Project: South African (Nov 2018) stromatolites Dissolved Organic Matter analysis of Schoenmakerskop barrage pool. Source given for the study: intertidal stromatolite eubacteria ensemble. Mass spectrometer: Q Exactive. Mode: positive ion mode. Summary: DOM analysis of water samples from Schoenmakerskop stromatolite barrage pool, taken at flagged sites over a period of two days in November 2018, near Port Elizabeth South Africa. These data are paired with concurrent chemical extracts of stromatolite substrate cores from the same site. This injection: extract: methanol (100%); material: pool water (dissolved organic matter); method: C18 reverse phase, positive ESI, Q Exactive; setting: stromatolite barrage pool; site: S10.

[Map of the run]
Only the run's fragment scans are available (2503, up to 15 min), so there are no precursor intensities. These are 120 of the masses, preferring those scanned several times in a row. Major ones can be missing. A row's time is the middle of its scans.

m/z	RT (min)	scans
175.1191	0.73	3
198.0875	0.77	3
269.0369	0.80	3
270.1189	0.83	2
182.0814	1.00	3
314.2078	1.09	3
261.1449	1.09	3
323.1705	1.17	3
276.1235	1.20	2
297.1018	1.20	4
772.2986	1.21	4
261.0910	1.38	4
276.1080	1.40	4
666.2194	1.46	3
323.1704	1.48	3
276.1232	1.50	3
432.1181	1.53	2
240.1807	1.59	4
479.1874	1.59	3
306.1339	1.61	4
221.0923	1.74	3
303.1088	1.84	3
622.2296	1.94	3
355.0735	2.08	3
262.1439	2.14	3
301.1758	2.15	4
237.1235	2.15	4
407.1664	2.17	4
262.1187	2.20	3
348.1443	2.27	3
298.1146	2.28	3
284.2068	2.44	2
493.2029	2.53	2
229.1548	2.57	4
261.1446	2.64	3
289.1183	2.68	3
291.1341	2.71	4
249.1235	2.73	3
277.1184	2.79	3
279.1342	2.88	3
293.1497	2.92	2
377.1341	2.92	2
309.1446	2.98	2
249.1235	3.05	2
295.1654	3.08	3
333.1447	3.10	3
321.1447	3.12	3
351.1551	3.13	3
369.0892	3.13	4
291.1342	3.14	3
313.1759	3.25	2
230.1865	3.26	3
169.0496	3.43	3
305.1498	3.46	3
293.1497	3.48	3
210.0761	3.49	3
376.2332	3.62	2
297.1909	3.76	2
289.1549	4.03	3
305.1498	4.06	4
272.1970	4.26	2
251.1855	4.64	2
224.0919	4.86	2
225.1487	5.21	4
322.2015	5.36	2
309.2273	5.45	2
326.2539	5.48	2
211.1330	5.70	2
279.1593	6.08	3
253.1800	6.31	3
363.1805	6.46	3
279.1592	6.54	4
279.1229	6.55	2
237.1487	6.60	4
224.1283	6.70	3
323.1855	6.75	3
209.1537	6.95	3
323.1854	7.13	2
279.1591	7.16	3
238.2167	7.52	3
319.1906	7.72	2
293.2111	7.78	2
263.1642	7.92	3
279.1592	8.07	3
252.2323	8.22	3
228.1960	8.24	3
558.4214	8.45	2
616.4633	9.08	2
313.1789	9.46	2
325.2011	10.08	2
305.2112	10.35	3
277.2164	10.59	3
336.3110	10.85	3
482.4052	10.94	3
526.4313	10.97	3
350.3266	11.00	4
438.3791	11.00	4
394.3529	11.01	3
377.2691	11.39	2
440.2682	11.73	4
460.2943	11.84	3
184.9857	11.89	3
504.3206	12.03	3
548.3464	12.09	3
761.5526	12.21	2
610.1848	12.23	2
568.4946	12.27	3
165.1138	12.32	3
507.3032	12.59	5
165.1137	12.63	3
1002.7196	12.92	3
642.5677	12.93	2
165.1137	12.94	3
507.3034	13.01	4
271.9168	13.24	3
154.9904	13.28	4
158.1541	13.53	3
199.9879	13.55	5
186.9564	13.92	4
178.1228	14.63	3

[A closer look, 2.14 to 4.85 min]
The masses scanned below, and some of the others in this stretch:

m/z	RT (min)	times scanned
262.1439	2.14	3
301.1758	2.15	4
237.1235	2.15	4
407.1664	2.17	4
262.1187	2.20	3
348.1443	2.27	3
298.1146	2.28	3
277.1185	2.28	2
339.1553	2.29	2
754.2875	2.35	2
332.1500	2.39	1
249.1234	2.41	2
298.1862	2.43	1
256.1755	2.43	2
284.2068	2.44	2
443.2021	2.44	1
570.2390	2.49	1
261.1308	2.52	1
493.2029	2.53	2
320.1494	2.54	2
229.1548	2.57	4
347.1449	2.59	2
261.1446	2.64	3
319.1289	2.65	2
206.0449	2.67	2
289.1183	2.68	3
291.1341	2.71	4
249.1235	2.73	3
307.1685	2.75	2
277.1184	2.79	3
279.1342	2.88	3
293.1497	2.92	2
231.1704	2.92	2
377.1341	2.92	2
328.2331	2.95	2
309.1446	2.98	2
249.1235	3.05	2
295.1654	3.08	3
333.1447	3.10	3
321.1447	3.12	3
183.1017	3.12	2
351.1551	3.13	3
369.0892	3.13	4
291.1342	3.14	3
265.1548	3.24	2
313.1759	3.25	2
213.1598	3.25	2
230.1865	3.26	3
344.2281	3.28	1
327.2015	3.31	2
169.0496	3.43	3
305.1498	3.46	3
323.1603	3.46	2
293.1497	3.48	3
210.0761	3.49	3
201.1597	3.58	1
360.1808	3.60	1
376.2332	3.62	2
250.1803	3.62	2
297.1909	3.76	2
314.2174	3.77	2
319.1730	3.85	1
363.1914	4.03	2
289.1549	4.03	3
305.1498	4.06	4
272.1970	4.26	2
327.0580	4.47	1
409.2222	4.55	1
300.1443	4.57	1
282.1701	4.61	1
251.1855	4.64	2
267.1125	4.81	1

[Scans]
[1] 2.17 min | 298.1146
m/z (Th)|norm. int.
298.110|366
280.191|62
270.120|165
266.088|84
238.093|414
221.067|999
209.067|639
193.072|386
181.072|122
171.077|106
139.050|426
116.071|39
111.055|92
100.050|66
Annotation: The ion is C11H16N5O5+.
Peaks:
270.120 = C10H16N5O4+ (CO lost)
266.088 = C10H12N5O4+ (CH4O lost)
238.093 = C9H12N5O3+ (C2H4O2 lost)
221.067 = C9H9N4O3+ (C2H7NO2 lost)
209.067 = C8H9N4O3+ (C3H7NO2 lost)
193.072 = C8H9N4O2+
181.072 = C7H9N4O2+
171.077 = C7H11N2O3+
139.050 = C6H7N2O2+
111.055 = C5H7N2O+
100.050 = C3H6N3O+

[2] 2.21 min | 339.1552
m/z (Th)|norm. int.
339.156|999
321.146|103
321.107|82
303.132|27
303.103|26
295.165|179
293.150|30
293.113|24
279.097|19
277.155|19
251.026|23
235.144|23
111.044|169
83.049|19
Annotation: Tentative composition C16H23N2O6+. A better scan would help confirm this.
Peaks:
339.156 = C16H23N2O6+ (precursor)
295.165 = C15H23N2O4+ (CO2 lost)
293.150 = C15H21N2O4+ (CH2O2 lost)
293.113 = C14H17N2O5+ (C2H6O lost)
279.097 = C13H15N2O5+ (C3H8O lost)
277.155 = C15H21N2O3+ (CH2O3 lost)
235.144 = C13H19N2O2+
111.044 = C6H7O2+
83.049 = C5H7O+

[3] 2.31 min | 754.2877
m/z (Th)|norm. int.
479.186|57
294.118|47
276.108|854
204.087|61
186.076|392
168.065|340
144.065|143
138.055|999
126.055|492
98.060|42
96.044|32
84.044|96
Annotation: [M+H-H2O]+ of C30H49N3O20; a weak lead is CC(=O)NC1C(OC2C(CO)OC(O)C(NC(C)=O)C2OC(C)C(=O)O)OC(CO)C(OC2OC(CO)C(O)C(OC(C)C(=O)O)C2NC(C)=O)C1O or something close to it. Likely class: Organooxygen compounds.
Chance of each structure for C30H49N3O20 [M+H-H2O]+:
CC(=O)NC1C(OC2C(CO)OC(O)C(NC(C)=O)C2OC(C)C(=O)O)OC(CO)C(OC2OC(CO)C(O)C(OC(C)C(=O)O)C2NC(C)=O)C1O: 23%
none of these: 77%
Peaks:
479.186 = C19H31N2O12+
294.118 = C11H20NO8+
276.108 = C11H18NO7+
204.087 = C8H14NO5+
186.076 = C8H12NO4+
168.065 = C8H10NO3+
144.065 = C6H10NO3+
138.055 = C7H8NO2+
126.055 = C6H8NO2+
98.060 = C5H8NO+
84.044 = C4H6NO+

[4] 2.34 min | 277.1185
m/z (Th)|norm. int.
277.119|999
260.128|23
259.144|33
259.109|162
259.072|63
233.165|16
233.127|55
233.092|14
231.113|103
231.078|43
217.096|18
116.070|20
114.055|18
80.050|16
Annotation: The ion is C14H17N2O4+. A better scan would help confirm this.

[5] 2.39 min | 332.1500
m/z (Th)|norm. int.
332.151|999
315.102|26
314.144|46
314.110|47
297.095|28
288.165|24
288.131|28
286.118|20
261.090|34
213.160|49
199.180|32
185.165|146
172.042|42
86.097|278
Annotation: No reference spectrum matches. Formula: undetermined. By mass alone: 86.097 C5H12N+.

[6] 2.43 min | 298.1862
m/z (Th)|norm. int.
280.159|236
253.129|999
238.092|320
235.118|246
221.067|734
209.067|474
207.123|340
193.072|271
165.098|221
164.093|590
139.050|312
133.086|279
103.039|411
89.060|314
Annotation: The ion is C12H28NO7+. A better scan would help confirm this.

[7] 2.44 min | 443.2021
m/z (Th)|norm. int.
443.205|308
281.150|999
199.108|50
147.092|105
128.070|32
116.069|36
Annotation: Tentative composition C20H31N2O9+.
Peaks:
443.205 = C20H31N2O9+ (precursor)
281.150 = C14H21N2O4+
199.108 = C9H15N2O3+
147.092 = C9H11N2+

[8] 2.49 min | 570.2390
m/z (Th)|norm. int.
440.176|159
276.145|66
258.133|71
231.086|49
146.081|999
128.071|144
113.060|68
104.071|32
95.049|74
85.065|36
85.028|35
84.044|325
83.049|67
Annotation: Tentative composition C23H40NO15+.
Peaks:
440.176 = C17H30NO12+
276.145 = C12H22NO6+
258.133 = C12H20NO5+
231.086 = C10H15O6+
146.081 = C6H12NO3+
128.071 = C6H10NO2+
113.060 = C6H9O2+
95.049 = C6H7O+
84.044 = C4H6NO+
83.049 = C5H7O+

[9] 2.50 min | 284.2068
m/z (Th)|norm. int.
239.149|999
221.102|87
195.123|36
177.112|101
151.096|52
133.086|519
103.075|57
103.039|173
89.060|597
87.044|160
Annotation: Tentatively 3,6,9,12,15-Pentaoxaheptadecan-1-ol, CCOCCOCCOCCOCCOCCO (C12H26O6, [M+NH4]+). Likely class: Organooxygen compounds.
Chance of each structure for C12H26O6 [M+NH4]+:
3,6,9,12,15-Pentaoxaheptadecan-1-ol, CCOCCOCCOCCOCCOCCO: 52%
none of these: 48%
Peaks:
239.149 = C10H23O6+ (C2H7N lost)
151.096 = C6H15O4+
133.086 = C6H13O3+
103.075 = C5H11O2+
103.039 = C4H7O3+
89.060 = C4H9O2+
87.044 = C4H7O2+

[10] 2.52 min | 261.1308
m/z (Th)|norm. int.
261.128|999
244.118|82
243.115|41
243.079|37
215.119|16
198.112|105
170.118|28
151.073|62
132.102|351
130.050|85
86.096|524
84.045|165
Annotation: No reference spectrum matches. Formula: undetermined. By mass alone: 170.118 C9H16NO2+, 132.102 C6H14NO2+, 86.096 C5H12N+, 84.045 C4H6NO+.

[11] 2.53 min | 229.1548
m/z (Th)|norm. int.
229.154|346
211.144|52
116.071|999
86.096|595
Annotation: [M+H]+ of C11H20N2O3; a weak lead is H-Ile-Pro-OH, CCC(C)C(N)C(=O)N1CCCC1C(=O)O or something close to it. Likely class: Carboxylic acids and derivatives.
Chance of each structure for C11H20N2O3 [M+H]+:
H-Ile-Pro-OH, CCC(C)C(N)C(=O)N1CCCC1C(=O)O: 18%
Leucylproline, CC(C)CC(N)C(=O)N1CCCC1C(=O)O: 14%
none of these: 68%
Peaks:
229.154 = C11H21N2O3+ (precursor)
211.144 = C11H19N2O2+ (H2O lost)
116.071 = C5H10NO2+
86.096 = C5H12N+

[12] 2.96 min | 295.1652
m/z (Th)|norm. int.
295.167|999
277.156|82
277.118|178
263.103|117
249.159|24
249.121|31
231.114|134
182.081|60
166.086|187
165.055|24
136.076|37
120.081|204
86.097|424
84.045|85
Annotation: [M+H]+ of C15H22N2O4; a weak lead is H-Leu-Tyr-OH, CC(C)CC(N)C(=O)NC(Cc1ccc(O)cc1)C(=O)O or something close to it. Likely class: Carboxylic acids and derivatives.
Peaks:
295.167 = C15H23N2O4+ (precursor)
277.156 = C15H21N2O3+ (H2O lost)
249.159 = C14H21N2O2+ (CH2O2 lost)
231.114 = C13H15N2O2+
182.081 = C9H12NO3+
166.086 = C9H12NO2+
165.055 = C9H9O3+
136.076 = C8H10NO+
120.081 = C8H10N+
86.097 = C5H12N+
84.045 = C4H6NO+

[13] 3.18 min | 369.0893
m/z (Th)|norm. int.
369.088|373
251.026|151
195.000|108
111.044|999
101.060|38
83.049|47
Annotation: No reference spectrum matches. Candidate ion formulas, none certain: C20H18O5P+ 0.64. If right, neutral C20H17O5P, [M+H]+. Under C20H18O5P+: peaks explained: 111.044 C6H7O2+, 83.049 C5H7O+.

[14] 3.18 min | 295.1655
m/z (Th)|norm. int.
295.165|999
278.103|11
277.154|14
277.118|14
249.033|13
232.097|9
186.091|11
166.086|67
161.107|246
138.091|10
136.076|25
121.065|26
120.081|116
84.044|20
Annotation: The ion is C15H23N2O4+. A better scan would help confirm this.
Peaks:
295.165 = C15H23N2O4+ (precursor)
277.154 = C15H21N2O3+ (H2O lost)
186.091 = C12H12NO+
166.086 = C9H12NO2+
161.107 = C10H13N2+
136.076 = C8H10NO+
121.065 = C8H9O+
120.081 = C8H10N+
84.044 = C4H6NO+

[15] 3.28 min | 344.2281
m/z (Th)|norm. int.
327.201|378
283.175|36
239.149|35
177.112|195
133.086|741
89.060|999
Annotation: [M+NH4]+ of C14H30O8, probably heptaethylene glycol, OCCOCCOCCOCCOCCOCCOCCO. Likely class: Organooxygen compounds.
Chance of each structure for C14H30O8 [M+NH4]+:
heptaethylene glycol, OCCOCCOCCOCCOCCOCCOCCO: 80%
none of these: 20%
Peaks:
327.201 = C14H31O8+ (NH3 lost)
177.112 = C8H17O4+
133.086 = C6H13O3+
89.060 = C4H9O2+

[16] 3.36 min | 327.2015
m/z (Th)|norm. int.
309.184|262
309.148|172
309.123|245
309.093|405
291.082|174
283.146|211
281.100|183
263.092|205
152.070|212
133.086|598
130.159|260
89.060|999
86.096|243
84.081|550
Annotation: Appears at about the same time as scan 15, and the two masses fit one molecule, C14H30O8, as [M+NH4]+ there and [M+H]+ here. Going by this scan only: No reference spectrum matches. Formula: undetermined. By mass alone: 152.070 C8H10NO2+, 133.086 C6H13O3+, 130.159 C8H20N+, 89.060 C4H9O2+, 86.096 C5H12N+, 84.081 C5H10N+.

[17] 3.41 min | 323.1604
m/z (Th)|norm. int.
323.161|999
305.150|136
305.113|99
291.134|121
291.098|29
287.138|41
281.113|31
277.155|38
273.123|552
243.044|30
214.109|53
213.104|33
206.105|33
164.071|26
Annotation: Likely formula C16H22N2O5 ([M+H]+, ion C16H23N2O5+).
Chance of each structure for C16H22N2O5 [M+H]+:
Terezine C, COC1=NC(OC)(C(C)C)C(=O)NC1(O)C(O)c1ccccc1: 18%
none of these: 82%
Peaks:
323.161 = C16H23N2O5+ (precursor)
305.150 = C16H21N2O4+ (H2O lost)
291.134 = C15H19N2O4+ (CH4O lost)
287.138 = C16H19N2O3+ (2 H2O lost)
281.113 = C13H17N2O5+ (C3H6 lost)
277.155 = C15H21N2O3+ (CH2O2 lost)
273.123 = C15H17N2O3+
164.071 = C9H10NO2+

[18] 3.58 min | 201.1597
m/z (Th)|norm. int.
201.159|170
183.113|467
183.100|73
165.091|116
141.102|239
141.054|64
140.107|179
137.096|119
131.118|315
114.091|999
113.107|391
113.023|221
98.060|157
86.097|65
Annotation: Tentative composition C10H21N2O2+. The call may need more than this one scan.
Peaks:
201.159 = C10H21N2O2+ (precursor)
141.102 = C7H13N2O+ (C3H8O lost)
140.107 = C8H14NO+ (C2H7NO lost)
137.096 = C9H13O+
131.118 = C6H15N2O+ (C4H6O lost)
114.091 = C6H12NO+ (C4H9NO lost)
113.107 = C6H13N2+ (C4H8O2 lost)
98.060 = C5H8NO+
86.097 = C5H12N+

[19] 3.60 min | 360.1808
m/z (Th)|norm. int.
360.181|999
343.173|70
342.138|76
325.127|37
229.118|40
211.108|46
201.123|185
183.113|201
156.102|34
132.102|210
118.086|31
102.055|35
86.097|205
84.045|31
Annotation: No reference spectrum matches. Formula: undetermined. By mass alone: 156.102 C8H14NO2+, 132.102 C6H14NO2+, 118.086 C5H12NO2+, 102.055 C4H8NO2+, 86.097 C5H12N+, 84.045 C4H6NO+.

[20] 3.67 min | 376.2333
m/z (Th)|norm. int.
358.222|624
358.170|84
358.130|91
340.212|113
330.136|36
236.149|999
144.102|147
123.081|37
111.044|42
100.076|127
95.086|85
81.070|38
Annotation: Tentatively the lipid LDGTS 8:1;O (C18H33NO7, [M+H]+).
Peaks:
358.222 = C18H32NO6+ (H2O lost)
340.212 = C18H30NO5+ (2 H2O lost)
236.149 = C10H22NO5+
144.102 = C7H14NO2+
111.044 = C6H7O2+
100.076 = C5H10NO+
95.086 = C7H11+

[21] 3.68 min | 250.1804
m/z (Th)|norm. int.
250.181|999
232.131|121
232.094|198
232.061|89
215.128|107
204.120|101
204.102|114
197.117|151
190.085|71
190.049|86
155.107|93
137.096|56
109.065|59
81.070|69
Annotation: Tentative composition C15H24NO2+. A better scan would help confirm this.

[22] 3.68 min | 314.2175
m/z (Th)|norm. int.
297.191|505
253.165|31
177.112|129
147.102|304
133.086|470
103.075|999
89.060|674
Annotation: [M+NH4]+ of C13H28O7, probably hexaethylene glycol monomethyl ether, COCCOCCOCCOCCOCCOCCO. Likely class: Organooxygen compounds.
Chance of each structure for C13H28O7 [M+NH4]+:
hexaethylene glycol monomethyl ether, COCCOCCOCCOCCOCCOCCO: 80%
none of these: 20%
Peaks:
297.191 = C13H29O7+ (NH3 lost)
147.102 = C7H15O3+
133.086 = C6H13O3+
103.075 = C5H11O2+
89.060 = C4H9O2+

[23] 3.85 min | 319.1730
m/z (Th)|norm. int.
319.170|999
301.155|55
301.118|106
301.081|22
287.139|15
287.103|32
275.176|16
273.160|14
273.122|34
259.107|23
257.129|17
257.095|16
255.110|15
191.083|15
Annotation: Elutes with scan 22, and the two masses fit one molecule, C13H28O7, as [M+NH4]+ there and [M+Na]+ here. Going by this scan only: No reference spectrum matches. Formula: undetermined.

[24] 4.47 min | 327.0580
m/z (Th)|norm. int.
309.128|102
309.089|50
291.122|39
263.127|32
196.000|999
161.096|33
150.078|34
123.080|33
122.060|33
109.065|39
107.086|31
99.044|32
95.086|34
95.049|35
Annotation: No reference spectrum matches. Candidate ion formulas, none certain: C12H15N4O3S2+ 0.22.

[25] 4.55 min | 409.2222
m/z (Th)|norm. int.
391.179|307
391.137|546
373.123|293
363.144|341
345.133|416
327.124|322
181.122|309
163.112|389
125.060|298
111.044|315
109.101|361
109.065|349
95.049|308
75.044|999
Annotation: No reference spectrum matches. Formula: undetermined. By mass alone: 163.112 C11H15O+, 125.060 C7H9O2+, 111.044 C6H7O2+, 109.101 C8H13+, 109.065 C7H9O+, 95.049 C6H7O+, 75.044 C3H7O2+.

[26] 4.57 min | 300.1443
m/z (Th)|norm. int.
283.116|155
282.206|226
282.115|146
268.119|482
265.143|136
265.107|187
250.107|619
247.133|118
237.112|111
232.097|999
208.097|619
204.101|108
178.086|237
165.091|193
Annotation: Likely formula C14H21NO6 ([M+H]+, ion C14H22NO6+).
Peaks:
268.119 = C13H18NO5+ (CH4O lost)
265.107 = C14H17O5+ (H2O + NH3 lost)
250.107 = C13H16NO4+
237.112 = C13H17O4+ (CH5NO2 lost)
232.097 = C13H14NO3+
208.097 = C11H14NO3+ (C3H8O3 lost)
204.101 = C12H14NO2+
178.086 = C10H12NO2+
165.091 = C10H13O2+

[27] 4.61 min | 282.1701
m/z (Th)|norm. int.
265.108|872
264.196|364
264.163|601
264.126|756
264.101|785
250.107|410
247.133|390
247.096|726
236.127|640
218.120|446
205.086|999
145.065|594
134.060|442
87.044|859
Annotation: Likely formula C15H23NO4 ([M+H]+, ion C15H24NO4+).

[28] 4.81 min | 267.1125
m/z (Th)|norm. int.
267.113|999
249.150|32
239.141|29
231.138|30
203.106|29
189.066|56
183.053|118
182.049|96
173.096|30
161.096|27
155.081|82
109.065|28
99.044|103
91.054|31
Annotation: Reads as calcium adduct ion (CaC10H19N4O2+).

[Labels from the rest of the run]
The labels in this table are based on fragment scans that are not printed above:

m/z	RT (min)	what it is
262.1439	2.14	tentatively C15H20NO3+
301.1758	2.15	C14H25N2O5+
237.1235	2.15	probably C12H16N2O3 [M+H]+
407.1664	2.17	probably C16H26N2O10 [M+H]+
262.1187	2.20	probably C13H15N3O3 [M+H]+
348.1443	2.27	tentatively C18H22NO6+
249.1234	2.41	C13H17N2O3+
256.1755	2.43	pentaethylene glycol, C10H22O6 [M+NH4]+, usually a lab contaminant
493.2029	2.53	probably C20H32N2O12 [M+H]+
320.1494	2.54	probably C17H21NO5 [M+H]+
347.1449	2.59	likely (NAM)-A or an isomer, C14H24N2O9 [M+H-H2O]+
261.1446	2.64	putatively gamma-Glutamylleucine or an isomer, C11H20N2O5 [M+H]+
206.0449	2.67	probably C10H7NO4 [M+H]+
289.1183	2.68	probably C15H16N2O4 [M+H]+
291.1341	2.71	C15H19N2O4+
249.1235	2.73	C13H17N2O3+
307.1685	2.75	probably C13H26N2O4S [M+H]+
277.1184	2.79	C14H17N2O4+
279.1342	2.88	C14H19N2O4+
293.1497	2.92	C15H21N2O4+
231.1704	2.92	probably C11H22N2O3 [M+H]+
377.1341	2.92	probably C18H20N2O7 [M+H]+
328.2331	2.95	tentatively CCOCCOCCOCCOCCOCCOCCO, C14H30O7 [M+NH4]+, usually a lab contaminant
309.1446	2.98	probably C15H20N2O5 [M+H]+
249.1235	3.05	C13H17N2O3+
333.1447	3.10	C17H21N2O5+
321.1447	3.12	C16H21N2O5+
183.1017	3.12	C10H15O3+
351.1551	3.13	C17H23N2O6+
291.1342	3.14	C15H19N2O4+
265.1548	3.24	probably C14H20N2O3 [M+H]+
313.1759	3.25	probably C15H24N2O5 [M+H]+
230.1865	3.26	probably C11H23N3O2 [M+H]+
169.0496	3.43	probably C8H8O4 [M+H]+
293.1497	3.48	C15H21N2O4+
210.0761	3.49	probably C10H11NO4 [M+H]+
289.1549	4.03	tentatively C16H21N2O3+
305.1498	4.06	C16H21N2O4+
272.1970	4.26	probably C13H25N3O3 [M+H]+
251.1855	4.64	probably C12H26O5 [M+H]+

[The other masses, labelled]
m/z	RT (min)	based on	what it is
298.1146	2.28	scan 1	C11H16N5O5+
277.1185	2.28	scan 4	probably C14H17N2O4+
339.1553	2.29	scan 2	tentatively C16H23N2O6+
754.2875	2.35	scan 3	tentatively CC(=O)NC1C(OC2C(CO)OC(O)C(NC(C)=O)C2OC(C)C(=O)O)OC(CO)C(OC2OC(CO)C(O)C(OC(C)C(=O)O)C2NC(C)=O)C1O or an isomer, C30H49N3O20 [M+H-H2O]+
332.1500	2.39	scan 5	unassigned
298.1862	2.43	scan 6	probably C12H28NO7+
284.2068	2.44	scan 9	tentatively 3,6,9,12,15-Pentaoxaheptadecan-1-ol, C12H26O6 [M+NH4]+, usually a lab contaminant
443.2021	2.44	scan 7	tentatively C20H31N2O9+
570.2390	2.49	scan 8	tentatively C23H40NO15+
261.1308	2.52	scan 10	unassigned
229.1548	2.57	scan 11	tentatively H-Ile-Pro-OH or an isomer, C11H20N2O3 [M+H]+
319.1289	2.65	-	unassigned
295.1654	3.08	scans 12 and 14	tentatively H-Leu-Tyr-OH or an isomer, C15H22N2O4 [M+H]+
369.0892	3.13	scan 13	unassigned
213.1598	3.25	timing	probably [M+H-NH3]+ of the molecule that gives 230.1865 (C11H23N3O2)
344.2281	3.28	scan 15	likely heptaethylene glycol, C14H30O8 [M+NH4]+, usually a lab contaminant
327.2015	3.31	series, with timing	probably [M+H]+ of the molecule that gives 344.2281 (likely heptaethylene glycol), usually a lab contaminant
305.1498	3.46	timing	probably [M+H-H2O]+ of the molecule that gives 323.1603 (C16H22N2O5)
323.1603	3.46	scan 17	probably C16H22N2O5 [M+H]+
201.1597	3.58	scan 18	tentatively C10H21N2O2+
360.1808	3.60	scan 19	unassigned
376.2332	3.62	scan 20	tentatively LDGTS 8:1;O, C18H33NO7 [M+H]+
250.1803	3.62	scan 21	tentatively C15H24NO2+
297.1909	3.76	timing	probably [M+H]+ of the molecule that gives 314.2174 (likely hexaethylene glycol monomethyl ether), usually a lab contaminant
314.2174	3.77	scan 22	likely hexaethylene glycol monomethyl ether, C13H28O7 [M+NH4]+, usually a lab contaminant
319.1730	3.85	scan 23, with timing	probably [M+Na]+ of the molecule that gives 314.2174 (likely hexaethylene glycol monomethyl ether), usually a lab contaminant
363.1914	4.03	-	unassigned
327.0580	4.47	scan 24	unassigned
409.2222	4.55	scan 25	unassigned
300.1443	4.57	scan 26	probably C14H21NO6 [M+H]+
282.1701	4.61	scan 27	probably C15H23NO4 [M+H]+
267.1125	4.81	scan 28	probably a calcium adduct ion

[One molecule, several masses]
- At 3.26 min, 2 masses probably come from one molecule, C11H23N3O2: 230.1865 [M+H]+ and 213.1598 [M+H-NH3]+.
- At 3.28 min, 2 masses probably come from one molecule, likely heptaethylene glycol (C14H30O8), usually a lab contaminant: 344.2281 [M+NH4]+ and 327.2015 [M+H]+.
- At 3.46 min, 2 masses probably come from one molecule, C16H22N2O5: 323.1603 [M+H]+ and 305.1498 [M+H-H2O]+.
- At 3.77 min, 3 masses probably come from one molecule, likely hexaethylene glycol monomethyl ether (C13H28O7), usually a lab contaminant: 314.2174 [M+NH4]+, 297.1909 [M+H]+ and 319.1730 [M+Na]+.